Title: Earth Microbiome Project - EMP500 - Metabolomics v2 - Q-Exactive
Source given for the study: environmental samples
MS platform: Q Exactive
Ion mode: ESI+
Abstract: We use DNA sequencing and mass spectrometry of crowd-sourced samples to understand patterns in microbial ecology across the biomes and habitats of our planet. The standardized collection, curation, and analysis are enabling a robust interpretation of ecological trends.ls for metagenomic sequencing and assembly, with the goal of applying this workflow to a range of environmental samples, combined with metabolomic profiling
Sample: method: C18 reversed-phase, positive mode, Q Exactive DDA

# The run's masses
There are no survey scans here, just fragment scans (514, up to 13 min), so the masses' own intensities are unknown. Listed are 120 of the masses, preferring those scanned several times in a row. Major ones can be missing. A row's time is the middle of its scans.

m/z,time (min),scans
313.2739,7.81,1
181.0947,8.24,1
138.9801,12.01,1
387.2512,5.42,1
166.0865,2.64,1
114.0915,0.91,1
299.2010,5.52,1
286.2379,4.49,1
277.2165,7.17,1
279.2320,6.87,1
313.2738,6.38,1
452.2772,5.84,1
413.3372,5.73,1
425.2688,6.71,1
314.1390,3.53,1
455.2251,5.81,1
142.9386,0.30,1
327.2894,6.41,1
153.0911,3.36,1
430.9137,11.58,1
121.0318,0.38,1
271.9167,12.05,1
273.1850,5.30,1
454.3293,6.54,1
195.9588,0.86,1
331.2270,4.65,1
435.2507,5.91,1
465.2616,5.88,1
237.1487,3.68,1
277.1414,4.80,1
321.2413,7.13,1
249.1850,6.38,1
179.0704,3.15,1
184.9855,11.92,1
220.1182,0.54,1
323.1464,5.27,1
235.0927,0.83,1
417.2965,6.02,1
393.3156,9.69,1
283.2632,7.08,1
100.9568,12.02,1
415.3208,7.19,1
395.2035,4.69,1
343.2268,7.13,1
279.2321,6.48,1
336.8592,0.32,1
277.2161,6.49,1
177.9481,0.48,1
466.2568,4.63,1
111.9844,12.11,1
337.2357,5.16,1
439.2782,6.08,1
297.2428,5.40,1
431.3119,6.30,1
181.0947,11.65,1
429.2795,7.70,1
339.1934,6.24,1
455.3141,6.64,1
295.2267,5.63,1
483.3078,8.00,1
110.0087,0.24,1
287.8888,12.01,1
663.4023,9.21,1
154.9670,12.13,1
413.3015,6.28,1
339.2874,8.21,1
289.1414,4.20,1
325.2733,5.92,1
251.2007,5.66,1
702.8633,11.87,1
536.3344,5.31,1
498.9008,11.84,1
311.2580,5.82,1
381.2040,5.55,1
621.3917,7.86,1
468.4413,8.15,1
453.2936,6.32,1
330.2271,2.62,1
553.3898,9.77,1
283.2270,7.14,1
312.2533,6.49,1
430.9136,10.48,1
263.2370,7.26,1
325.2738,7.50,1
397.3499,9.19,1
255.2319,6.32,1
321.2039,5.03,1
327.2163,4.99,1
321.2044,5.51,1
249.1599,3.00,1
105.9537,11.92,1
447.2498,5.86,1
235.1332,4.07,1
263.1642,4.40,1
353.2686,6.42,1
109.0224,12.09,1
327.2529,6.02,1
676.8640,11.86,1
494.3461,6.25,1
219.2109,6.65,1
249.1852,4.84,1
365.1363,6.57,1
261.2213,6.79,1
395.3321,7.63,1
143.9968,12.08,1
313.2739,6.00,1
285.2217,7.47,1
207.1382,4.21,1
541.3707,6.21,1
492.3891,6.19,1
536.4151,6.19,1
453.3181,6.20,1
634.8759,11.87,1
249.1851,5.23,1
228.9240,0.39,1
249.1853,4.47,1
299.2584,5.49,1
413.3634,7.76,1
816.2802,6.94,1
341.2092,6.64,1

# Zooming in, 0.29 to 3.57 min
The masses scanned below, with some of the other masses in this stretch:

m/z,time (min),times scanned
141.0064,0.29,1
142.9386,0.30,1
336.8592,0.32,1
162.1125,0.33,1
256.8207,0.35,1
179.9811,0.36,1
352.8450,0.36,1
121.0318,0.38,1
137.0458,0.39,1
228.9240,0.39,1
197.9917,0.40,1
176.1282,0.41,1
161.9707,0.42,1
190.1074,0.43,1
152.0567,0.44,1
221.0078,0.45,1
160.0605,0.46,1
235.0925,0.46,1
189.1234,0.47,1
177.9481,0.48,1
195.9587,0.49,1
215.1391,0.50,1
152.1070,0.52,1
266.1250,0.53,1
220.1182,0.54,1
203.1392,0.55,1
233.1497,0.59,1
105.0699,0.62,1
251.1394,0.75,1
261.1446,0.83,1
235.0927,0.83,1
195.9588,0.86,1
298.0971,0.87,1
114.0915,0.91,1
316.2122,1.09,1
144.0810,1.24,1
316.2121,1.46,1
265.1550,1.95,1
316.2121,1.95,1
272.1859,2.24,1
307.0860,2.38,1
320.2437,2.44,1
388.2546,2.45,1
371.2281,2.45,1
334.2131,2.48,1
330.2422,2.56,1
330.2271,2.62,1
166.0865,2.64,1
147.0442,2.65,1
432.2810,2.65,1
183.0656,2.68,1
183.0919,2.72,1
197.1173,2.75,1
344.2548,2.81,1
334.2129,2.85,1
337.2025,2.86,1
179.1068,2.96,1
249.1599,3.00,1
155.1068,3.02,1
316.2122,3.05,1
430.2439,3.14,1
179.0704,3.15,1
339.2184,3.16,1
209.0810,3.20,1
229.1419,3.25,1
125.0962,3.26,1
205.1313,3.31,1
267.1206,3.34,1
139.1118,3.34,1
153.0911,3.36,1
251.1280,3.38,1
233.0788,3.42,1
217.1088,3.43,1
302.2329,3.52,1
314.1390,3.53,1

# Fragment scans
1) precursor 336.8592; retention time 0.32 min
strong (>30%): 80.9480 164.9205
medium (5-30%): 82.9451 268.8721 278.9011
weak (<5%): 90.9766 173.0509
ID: Likely inorganic or metal-containing ion.

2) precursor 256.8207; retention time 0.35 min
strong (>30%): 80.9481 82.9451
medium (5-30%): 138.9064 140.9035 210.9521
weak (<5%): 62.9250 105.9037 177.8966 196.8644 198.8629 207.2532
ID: Likely inorganic or metal-containing ion.

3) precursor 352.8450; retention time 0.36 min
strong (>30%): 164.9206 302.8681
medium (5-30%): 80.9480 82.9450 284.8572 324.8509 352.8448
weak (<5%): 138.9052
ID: Likely inorganic or metal-containing ion.

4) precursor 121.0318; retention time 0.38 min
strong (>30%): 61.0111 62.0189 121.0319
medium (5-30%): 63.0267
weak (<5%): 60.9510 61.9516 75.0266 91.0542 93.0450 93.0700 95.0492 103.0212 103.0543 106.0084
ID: Ion C4H9O2S+, likely [M+H]+ of C4H8O2S; structure open.
Fragment ions:
61.0111 C2H5S+ loss of C2H4O2
63.0267 C2H7S+ loss of C2H2O2
75.0266 C3H7S+ loss of CH2O2
103.0212 C4H7OS+ loss of H2O
121.0319 precursor

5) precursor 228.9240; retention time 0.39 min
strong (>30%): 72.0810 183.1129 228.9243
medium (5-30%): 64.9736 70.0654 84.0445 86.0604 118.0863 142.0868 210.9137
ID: Precursor loses H2O to 210.9137. No confident formula. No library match.

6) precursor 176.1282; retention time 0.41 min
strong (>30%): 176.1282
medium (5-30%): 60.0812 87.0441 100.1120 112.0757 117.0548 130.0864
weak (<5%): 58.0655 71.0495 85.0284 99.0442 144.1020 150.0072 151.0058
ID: Ion formula C8H18NO3+; adduct and structure open.
Fragment ions:
58.0655 C3H8N+
60.0812 C3H10N+
71.0495 C4H7O+
85.0284 C4H5O2+
87.0441 C4H7O2+ loss of C4H11NO
99.0442 C5H7O2+
100.1120 C6H14N+ loss of C2H4O3
112.0757 C6H10NO+
117.0548 C5H9O3+ loss of C3H9N
130.0864 C6H12NO2+ loss of C2H6O
144.1020 C7H14NO2+ loss of CH4O
176.1282 precursor

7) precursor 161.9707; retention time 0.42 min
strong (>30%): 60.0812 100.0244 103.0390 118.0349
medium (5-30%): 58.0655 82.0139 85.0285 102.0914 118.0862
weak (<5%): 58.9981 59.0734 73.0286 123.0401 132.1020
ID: Precursor loses SO3 to 82.0139. No confident formula. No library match.

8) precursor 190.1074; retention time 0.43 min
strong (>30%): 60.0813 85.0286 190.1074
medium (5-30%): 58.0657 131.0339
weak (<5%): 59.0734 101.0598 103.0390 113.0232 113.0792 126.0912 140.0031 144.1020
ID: Ion formula C8H16NO4+; adduct and structure open.
Fragment ions:
58.0657 C3H8N+
60.0813 C3H10N+
85.0286 C4H5O2+
103.0390 C4H7O3+ loss of C4H9NO
131.0339 C5H7O4+ loss of C3H9N
190.1074 precursor

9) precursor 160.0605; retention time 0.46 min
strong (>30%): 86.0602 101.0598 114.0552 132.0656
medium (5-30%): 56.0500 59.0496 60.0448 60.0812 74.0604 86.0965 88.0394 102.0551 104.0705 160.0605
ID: Ion formula C6H10NO4+; adduct and structure open. Possibly formed in the source.
Fragment ions:
56.0500 C3H6N+
59.0496 C3H7O+
60.0448 C2H6NO+
60.0812 C3H10N+ loss of C3O4
74.0604 C3H8NO+ loss of C3H2O3
86.0602 C4H8NO+ loss of C2H2O3
88.0394 C3H6NO2+ loss of C3H4O2
101.0598 C5H9O2+ loss of CHNO2
102.0551 C4H8NO2+ loss of C2H2O2
104.0705 C4H10NO2+ loss of C2O2
114.0552 C5H8NO2+ loss of CH2O2
132.0656 C5H10NO3+ loss of CO
160.0605 precursor

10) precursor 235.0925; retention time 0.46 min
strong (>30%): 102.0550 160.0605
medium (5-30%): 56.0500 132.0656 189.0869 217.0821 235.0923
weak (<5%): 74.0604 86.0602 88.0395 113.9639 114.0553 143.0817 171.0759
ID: Likely Ethylenediaminetriacetic acid, O=C(O)CNCCN(CC(=O)O)CC(=O)O (C8H14N2O6, [M+H]+). Class: Carboxylic acids and derivatives.
Structure candidates for C8H14N2O6 [M+H]+, most likely first:
Ethylenediaminetriacetic acid, O=C(O)CNCCN(CC(=O)O)CC(=O)O (0.71)
none of these (0.29)
Fragment ions:
56.0500 C3H6N+
102.0550 C4H8NO2+ from *CCNCC(=O)O
132.0656 C5H10NO3+
160.0605 C6H10NO4+ from *CCN(CC(=O)O)CC(=O)O
189.0869 C7H13N2O4+ loss of CH2O2
217.0821 C8H13N2O5+ loss of H2O
235.0923 precursor

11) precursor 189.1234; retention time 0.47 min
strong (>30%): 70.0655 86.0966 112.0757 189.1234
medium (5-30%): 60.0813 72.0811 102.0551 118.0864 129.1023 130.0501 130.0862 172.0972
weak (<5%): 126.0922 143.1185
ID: Ion C8H17N2O3+, likely [M+H]+ of C8H16N2O3; structure open.
Fragment ions:
60.0813 C3H10N+
70.0655 C4H8N+
72.0811 C4H10N+
86.0966 C5H12N+
102.0551 C4H8NO2+ loss of C4H9NO
112.0757 C6H10NO+ loss of C2H7NO2
118.0864 C5H12NO2+ loss of C3H5NO
129.1023 C6H13N2O+ loss of C2H4O2
130.0501 C5H8NO3+ loss of C3H9N
130.0862 C6H12NO2+ loss of C2H5NO
172.0972 C8H14NO3+ loss of NH3
189.1234 precursor

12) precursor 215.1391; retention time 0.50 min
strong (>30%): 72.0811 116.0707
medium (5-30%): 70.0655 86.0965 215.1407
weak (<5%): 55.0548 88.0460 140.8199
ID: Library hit: Valylproline; C10H18N2O3; [M+H]+; CC(C)C(N)C(=O)N1CCCC1C(=O)O. Class: Carboxylic acids and derivatives.
Fragment ions:
55.0548 C4H7+
70.0655 C4H8N+ pyrrolinium (proline/pyrrolidine immonium)
72.0811 C4H10N+ valine immonium
86.0965 C5H12N+
116.0707 C5H10NO2+ from *N1CCCC1C(=O)O
215.1407 precursor

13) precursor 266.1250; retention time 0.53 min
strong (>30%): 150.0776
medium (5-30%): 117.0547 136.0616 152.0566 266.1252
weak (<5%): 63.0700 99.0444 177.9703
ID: Ion C11H16N5O3+, likely [M+H]+ of C11H15N5O3; structure open.
Structure candidates for C11H15N5O3 [M+H]+, most likely first:
N6-Methyl-deoxyadenosine, CNc1ncnc2c1ncn2C1CC(O)C(CO)O1 (0.22)
none of these (0.78)
Fragment ions:
117.0547 C5H9O3+
136.0616 C5H6N5+
150.0776 C6H8N5+
152.0566 C5H6N5O+
266.1252 precursor

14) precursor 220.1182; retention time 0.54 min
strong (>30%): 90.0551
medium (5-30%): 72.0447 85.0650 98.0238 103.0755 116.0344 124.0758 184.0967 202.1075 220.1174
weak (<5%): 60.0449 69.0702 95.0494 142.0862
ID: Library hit: pantothenic acid; C9H17NO5; [M+H]+; CC(C)(CO)C(O)C(=O)NCCC(=O)O.
Fragment ions:
69.0702 C5H9+
72.0447 C3H6NO+
85.0650 C5H9O+
90.0551 C3H8NO2+
95.0494 C6H7O+
98.0238 C4H4NO2+
103.0755 C5H11O2+ from *C(O)C(C)(C)CO
116.0344 C4H6NO3+ from *C(=O)NCCC(=O)O
124.0758 C7H10NO+
142.0862 C7H12NO2+ loss of C2H6O3
184.0967 C9H14NO3+ loss of 2 H2O
202.1075 C9H16NO4+ loss of H2O
220.1174 precursor

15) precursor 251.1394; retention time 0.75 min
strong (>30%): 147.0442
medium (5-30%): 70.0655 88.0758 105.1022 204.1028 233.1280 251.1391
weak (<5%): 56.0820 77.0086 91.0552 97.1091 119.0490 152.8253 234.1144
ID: Ion C13H19N2O3+, likely [M+H]+ of C13H18N2O3; structure open.
Structure candidates for C13H18N2O3 [M+H]+, most likely first:
1-Coumaroyl-2-hydroxyputrescine, NCCC(O)CNC(=O)C=Cc1ccc(O)cc1 (0.33)
none of these (0.67)
Fragment ions:
70.0655 C4H8N+
88.0758 C4H10NO+
105.1022 C4H13N2O+
147.0442 C9H7O2+
204.1028 C12H14NO2+ loss of CH5NO
233.1280 C13H17N2O2+ loss of H2O
251.1391 precursor

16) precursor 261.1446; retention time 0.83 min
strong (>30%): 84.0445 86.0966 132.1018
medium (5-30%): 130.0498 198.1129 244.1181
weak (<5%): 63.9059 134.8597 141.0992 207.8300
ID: Putatively gamma-Glutamylleucine (C11H20N2O5, [M+H]+): CC(C)CC(N=C(O)CCC(N)C(=O)O)C(=O)O Regioisomers cannot be ruled out by MS2. Class: Organic acids and derivatives > Carboxylic acids and derivatives.
Fragment ions:
84.0445 C4H6NO+
86.0966 C5H12N+
130.0498 C5H8NO3+
132.1018 C6H14NO2+
198.1129 C10H16NO3+ loss of CH5NO2
244.1181 C11H18NO5+ loss of NH3

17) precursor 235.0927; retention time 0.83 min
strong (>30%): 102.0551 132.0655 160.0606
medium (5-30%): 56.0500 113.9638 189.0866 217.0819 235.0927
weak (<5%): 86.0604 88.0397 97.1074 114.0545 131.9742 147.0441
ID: Likely Ethylenediaminetriacetic acid, O=C(O)CNCCN(CC(=O)O)CC(=O)O (C8H14N2O6, [M+H]+). Class: Carboxylic acids and derivatives.
Structure candidates for C8H14N2O6 [M+H]+, most likely first:
Ethylenediaminetriacetic acid, O=C(O)CNCCN(CC(=O)O)CC(=O)O (0.71)
none of these (0.29)
Fragment ions:
56.0500 C3H6N+
86.0604 C4H8NO+
102.0551 C4H8NO2+ from *CCNCC(=O)O
132.0655 C5H10NO3+
160.0606 C6H10NO4+ from *CCN(CC(=O)O)CC(=O)O
189.0866 C7H13N2O4+ loss of CH2O2
217.0819 C8H13N2O5+ loss of H2O
235.0927 precursor

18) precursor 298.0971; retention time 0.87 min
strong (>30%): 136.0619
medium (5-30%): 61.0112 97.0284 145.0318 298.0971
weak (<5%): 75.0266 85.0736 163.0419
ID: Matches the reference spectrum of 5'-methylthioadenosine. Formula C11H15N5O3S, ion [M+H]+, structure CSCC1OC(n2cnc3c(N)ncnc32)C(O)C1O. (5-deoxyribonucleosides).
Fragment ions:
61.0112 C2H5S+
75.0266 C3H7S+
97.0284 C5H5O2+
136.0619 C5H6N5+ protonated adenine
145.0318 C6H9O2S+
163.0419 C6H11O3S+ from *C1OC(CSC)C(O)C1O
298.0971 precursor

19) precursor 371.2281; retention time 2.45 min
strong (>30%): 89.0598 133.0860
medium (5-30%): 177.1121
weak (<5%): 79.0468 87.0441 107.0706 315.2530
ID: [M+H]+ of C16H34O9: Octaethylene glycol, OCCOCCOCCOCCOCCOCCOCCOCCO. Class: Organooxygen compounds.
Structure candidates for C16H34O9 [M+H]+, most likely first:
Octaethylene glycol, OCCOCCOCCOCCOCCOCCOCCOCCO (0.92)
none of these (0.08)
Fragment ions:
89.0598 C4H9O2+ from *CCOCCO
107.0706 C4H11O3+ from *OCCOCCO
133.0860 C6H13O3+ from *CCOCCOCCO
177.1121 C8H17O4+ from *CCOCCOCCOCCO

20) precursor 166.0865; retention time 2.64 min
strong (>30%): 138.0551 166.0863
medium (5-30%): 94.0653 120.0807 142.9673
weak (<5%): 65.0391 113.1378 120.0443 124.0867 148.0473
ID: [M+H]+ of C9H11NO2; best candidate, uncertain: benzocaine, CCOC(=O)c1ccc(N)cc1.
Structure candidates for C9H11NO2 [M+H]+, most likely first:
benzocaine, CCOC(=O)c1ccc(N)cc1 (0.67)
Ethyl 3-aminobenzoate, CCOC(=O)c1cccc(N)c1 (0.10)
none of these (0.23)
Fragment ions:
94.0653 C6H8N+ loss of C3H4O2
120.0807 C8H10N+ loss of CH2O2
138.0551 C7H8NO2+ loss of C2H4
166.0863 precursor

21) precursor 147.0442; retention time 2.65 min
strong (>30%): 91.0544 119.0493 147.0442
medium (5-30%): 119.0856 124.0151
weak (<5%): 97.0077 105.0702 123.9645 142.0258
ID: Ion formula C9H7O2+; adduct and structure open.
Fragment ions:
91.0544 C7H7+ loss of C2O2
119.0493 C8H7O+ loss of CO
147.0442 precursor

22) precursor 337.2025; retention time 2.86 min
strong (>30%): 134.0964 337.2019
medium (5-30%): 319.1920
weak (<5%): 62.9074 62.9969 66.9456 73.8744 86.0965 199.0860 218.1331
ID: Ion C20H25N4O+, likely [M+H]+ of C20H24N4O; structure open.
Fragment ions:
86.0965 C5H12N+
134.0964 C9H12N+
199.0860 C12H11N2O+
319.1920 C20H23N4+ loss of H2O
337.2019 precursor

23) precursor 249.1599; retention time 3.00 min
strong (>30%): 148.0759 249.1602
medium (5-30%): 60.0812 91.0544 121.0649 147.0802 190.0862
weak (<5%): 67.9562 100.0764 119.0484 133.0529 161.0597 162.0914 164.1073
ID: Ion formula C14H21N2O2+; adduct and structure open.
Structure candidates for C14H21N2O2 [M]+, most likely first:
COc1ccc(C=CNC(=O)C[N+](C)(C)C)cc1 (in silico) (0.10)
none of these (0.90)
Fragment ions:
60.0812 C3H10N+
91.0544 C7H7+
100.0764 C5H10NO+
119.0484 C8H7O+
121.0649 C8H9O+
147.0802 C10H11O+
148.0759 C9H10NO+
161.0597 C10H9O2+ loss of C4H12N2
162.0914 C10H12NO+ loss of C4H9NO
164.1073 C10H14NO+ loss of C4H7NO
190.0862 C11H12NO2+ loss of C3H9N
249.1602 precursor

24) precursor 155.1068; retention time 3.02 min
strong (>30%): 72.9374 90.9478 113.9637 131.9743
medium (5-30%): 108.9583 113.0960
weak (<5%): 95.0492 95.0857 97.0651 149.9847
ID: Ion C9H15O2+, likely [M+H]+ of C9H14O2; structure open. Some main peaks are unassigned, so the spectrum may be mixed.

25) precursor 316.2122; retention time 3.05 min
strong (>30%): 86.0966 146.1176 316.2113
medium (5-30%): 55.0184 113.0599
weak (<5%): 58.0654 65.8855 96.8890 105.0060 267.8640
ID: Ion C16H30NO5+, likely [M+H]+ of C16H29NO5; structure open. A better scan would help confirm this.
Structure candidates for C16H29NO5 [M+H]+, most likely first:
CC(C)CC(NC(=O)CCCCCCCCC(=O)O)C(=O)O (in silico) (0.08)
CCC(C)C(NC(=O)CCCCCCCCC(=O)O)C(=O)O (in silico) (0.04)
none of these (0.88)
Fragment ions:
55.0184 C3H3O+
86.0966 C5H12N+
113.0599 C6H9O2+
146.1176 C7H16NO2+
316.2113 precursor

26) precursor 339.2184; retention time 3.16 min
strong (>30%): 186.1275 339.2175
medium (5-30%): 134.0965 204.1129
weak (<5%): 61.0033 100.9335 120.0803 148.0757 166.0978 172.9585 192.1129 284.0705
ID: Candidate ion formulas, none certain: C20H27N4O+ 0.87. If right, neutral C20H26N4O, [M+H]+. Assuming C20H27N4O+: assigned ions: 204.1129 C11H14N3O+, 192.1129 C10H14N3O+, 186.1275 C13H16N+, 166.0978 C8H12N3O+, 148.0757 C9H10NO+, 134.0965 C9H12N+, 120.0803 C8H10N+. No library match.

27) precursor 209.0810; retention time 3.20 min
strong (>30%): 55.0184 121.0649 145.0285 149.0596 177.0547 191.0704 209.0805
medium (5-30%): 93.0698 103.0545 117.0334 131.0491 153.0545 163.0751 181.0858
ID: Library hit: Sinapaldehyde; C11H12O4; [M+H]+; C(=CC=O)c1cc(OC)c(O)c(OC)c1. (Phenols).
Fragment ions:
55.0184 C3H3O+
93.0698 C7H9+
103.0545 C8H7+
117.0334 C8H5O+ loss of C3H8O3
121.0649 C8H9O+ loss of C3H4O3
131.0491 C9H7O+ loss of C2H6O3
145.0285 C9H5O2+
149.0596 C9H9O2+ loss of C2H4O2
153.0545 C8H9O3+ from *c1cc(OC)c(O)c(OC)c1
177.0547 C10H9O3+ feruloyl acylium
191.0704 C11H11O3+ loss of H2O
209.0805 precursor

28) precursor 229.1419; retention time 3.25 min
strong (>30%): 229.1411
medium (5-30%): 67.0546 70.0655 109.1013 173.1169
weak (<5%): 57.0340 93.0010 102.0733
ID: Fragments with one fitting formula: 173.1169 C9H17O3+, 109.1013 C8H13+, 70.0655 C4H8N+, 67.0546 C5H7+. No confident formula. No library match.

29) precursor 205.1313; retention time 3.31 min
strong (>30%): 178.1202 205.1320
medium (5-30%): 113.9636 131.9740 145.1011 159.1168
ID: Ion formula probably C10H18N2NaO+. A better scan would help confirm this.
Fragment ions:
178.1202 C9H17NNaO+ loss of HCN
205.1320 precursor

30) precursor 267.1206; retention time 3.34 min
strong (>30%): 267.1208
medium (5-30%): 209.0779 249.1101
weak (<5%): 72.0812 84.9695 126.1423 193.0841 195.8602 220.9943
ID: Ion formula probably C12H20NaO5+.
Fragment ions:
193.0841 C9H14NaO3+ loss of C3H6O2
209.0779 C9H14NaO4+ loss of C3H6O
249.1101 C12H18NaO4+ loss of H2O
267.1208 precursor

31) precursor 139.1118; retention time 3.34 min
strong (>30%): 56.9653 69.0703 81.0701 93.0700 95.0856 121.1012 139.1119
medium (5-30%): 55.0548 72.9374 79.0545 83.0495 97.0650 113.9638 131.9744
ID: Ion formula C9H15O+; adduct and structure open.
Structure candidates, most likely first:
Trans,cis-2,6-Nonadienal, CCC=CCCC=CC=O as [M+H]+ (0.10)
4-Hydroxynonenal, CCCCCC(O)C=CC=O as [M+H-H2O]+ (0.05)
2-prop-2-enylcyclohexan-1-one, C=CCC1CCCCC1=O as [M+H]+ (0.03)
none of these (0.82)
Fragment ions:
55.0548 C4H7+ loss of C5H8O
69.0703 C5H9+ loss of C4H6O
79.0545 C6H7+ loss of C3H8O
81.0701 C6H9+ loss of C3H6O
83.0495 C5H7O+ loss of C4H8
93.0700 C7H9+ loss of C2H6O
95.0856 C7H11+ loss of C2H4O
97.0650 C6H9O+ loss of C3H6
121.1012 C9H13+ loss of H2O
139.1119 precursor

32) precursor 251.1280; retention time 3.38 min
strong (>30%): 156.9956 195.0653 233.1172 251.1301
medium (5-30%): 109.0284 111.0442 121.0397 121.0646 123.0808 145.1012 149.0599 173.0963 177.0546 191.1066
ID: Precursor loses H2O to 233.1172, C4H8 to 195.0653. Fragments with one fitting formula: 145.1012 C11H13+, 123.0808 C8H11O+, 121.0646 C8H9O+, 111.0442 C6H7O2+, 109.0284 C6H5O2+. No confident formula. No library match.

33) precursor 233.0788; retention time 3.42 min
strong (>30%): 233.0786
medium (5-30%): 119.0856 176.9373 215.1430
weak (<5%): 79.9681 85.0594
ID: Ion formula probably C11H14NaO4+. A better scan would help confirm this.

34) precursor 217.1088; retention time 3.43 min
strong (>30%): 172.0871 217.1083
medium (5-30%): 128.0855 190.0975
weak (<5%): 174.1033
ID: Ion C11H13N4O+, likely [M+H]+ of C11H12N4O; structure open.
Fragment ions:
172.0871 C10H10N3+ loss of CH3NO
174.1033 C10H12N3+ loss of HNCO
190.0975 C10H12N3O+ loss of HCN
217.1083 precursor

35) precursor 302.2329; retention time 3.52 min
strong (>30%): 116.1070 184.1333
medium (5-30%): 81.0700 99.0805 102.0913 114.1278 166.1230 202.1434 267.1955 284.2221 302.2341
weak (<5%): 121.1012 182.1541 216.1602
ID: Ion formula C16H32NO4+; adduct and structure open.
Fragment ions:
81.0700 C6H9+
99.0805 C6H11O+
102.0913 C5H12NO+
114.1278 C7H16N+
116.1070 C6H14NO+
166.1230 C10H16NO+
182.1541 C11H20NO+
184.1333 C10H18NO2+
202.1434 C10H20NO3+
267.1955 C16H27O3+ loss of H2O + NH3
284.2221 C16H30NO3+ loss of H2O
302.2341 precursor

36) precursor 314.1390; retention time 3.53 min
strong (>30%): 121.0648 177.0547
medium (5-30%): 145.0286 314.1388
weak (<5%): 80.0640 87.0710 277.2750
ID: Ion formula C18H20NO4+; adduct and structure open. Class: Phenols.
Fragment ions:
121.0648 C8H9O+
145.0286 C9H5O2+
177.0547 C10H9O3+
314.1388 precursor

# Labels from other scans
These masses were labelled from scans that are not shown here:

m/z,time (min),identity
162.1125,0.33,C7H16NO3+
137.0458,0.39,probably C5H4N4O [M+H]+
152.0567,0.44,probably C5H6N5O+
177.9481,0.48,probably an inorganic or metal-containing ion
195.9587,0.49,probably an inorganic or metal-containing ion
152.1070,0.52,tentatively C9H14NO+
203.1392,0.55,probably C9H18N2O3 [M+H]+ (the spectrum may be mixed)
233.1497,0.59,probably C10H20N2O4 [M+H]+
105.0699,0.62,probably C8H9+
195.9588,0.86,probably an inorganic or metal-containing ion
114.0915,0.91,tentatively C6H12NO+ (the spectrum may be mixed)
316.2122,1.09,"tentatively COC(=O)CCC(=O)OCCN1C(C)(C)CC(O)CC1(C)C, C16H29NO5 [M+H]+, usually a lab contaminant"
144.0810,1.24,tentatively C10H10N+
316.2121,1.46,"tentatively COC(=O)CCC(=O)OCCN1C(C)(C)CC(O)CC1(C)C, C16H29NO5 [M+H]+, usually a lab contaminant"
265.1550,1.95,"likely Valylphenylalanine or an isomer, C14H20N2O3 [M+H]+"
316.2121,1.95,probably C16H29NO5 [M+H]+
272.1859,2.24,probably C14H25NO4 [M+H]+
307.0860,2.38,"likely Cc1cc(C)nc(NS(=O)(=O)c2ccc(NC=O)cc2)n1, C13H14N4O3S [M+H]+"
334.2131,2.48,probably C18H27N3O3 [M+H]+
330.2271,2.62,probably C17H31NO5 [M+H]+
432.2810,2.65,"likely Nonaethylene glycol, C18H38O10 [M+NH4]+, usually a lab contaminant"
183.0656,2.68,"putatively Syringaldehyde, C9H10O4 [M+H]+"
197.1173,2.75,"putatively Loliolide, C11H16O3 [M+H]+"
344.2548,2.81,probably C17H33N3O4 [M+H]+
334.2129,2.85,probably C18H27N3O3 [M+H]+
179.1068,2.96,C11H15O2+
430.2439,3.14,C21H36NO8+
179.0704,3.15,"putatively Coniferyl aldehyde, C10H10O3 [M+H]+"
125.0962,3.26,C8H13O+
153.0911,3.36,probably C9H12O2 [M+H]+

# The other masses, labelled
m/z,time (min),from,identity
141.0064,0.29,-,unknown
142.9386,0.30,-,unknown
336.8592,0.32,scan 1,probably an inorganic or metal-containing ion
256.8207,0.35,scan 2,probably an inorganic or metal-containing ion
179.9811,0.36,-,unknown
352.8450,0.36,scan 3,probably an inorganic or metal-containing ion
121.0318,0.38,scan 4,probably C4H8O2S [M+H]+
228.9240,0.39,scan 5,unknown
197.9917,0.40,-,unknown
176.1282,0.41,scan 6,C8H18NO3+
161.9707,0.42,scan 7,unknown
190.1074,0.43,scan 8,C8H16NO4+
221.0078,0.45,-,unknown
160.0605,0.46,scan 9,C6H10NO4+
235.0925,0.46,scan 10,"likely Ethylenediaminetriacetic acid, C8H14N2O6 [M+H]+"
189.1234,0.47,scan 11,probably C8H16N2O3 [M+H]+
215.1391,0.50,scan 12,"putatively Valylproline, C10H18N2O3 [M+H]+"
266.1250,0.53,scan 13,probably C11H15N5O3 [M+H]+
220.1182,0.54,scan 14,"putatively pantothenic acid, C9H17NO5 [M+H]+"
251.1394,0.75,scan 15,probably C13H18N2O3 [M+H]+
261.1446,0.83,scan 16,"putatively gamma-Glutamylleucine or an isomer, C11H20N2O5 [M+H]+"
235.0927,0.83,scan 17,"likely Ethylenediaminetriacetic acid, C8H14N2O6 [M+H]+"
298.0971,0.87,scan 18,"putatively 5'-methylthioadenosine, C11H15N5O3S [M+H]+"
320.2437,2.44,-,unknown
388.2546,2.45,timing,"probably [M+NH4]+ of the molecule that gives 371.2281 (Octaethylene glycol), usually a lab contaminant"
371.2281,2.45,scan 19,"Octaethylene glycol, C16H34O9 [M+H]+, usually a lab contaminant"
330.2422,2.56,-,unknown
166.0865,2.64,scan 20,"tentatively benzocaine, C9H11NO2 [M+H]+"
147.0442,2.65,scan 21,C9H7O2+
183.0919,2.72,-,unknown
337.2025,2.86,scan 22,probably C20H24N4O [M+H]+
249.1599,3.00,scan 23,C14H21N2O2+
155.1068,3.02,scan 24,probably C9H14O2 [M+H]+ (the spectrum may be mixed)
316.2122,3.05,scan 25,probably C16H29NO5 [M+H]+
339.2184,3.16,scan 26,unknown
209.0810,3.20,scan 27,"putatively Sinapaldehyde, C11H12O4 [M+H]+"
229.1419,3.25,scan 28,unknown
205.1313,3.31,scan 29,tentatively C10H18N2NaO+
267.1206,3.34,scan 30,tentatively C12H20NaO5+
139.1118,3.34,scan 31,C9H15O+
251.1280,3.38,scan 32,unknown
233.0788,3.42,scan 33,tentatively C11H14NaO4+
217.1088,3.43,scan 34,probably C11H12N4O [M+H]+
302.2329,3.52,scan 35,C16H32NO4+
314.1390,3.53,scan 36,C18H20NO4+

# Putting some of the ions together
- At 2.45 min, 2 masses probably come from one molecule, Octaethylene glycol (C16H34O9), usually a lab contaminant: 371.2281 [M+H]+ and 388.2546 [M+NH4]+.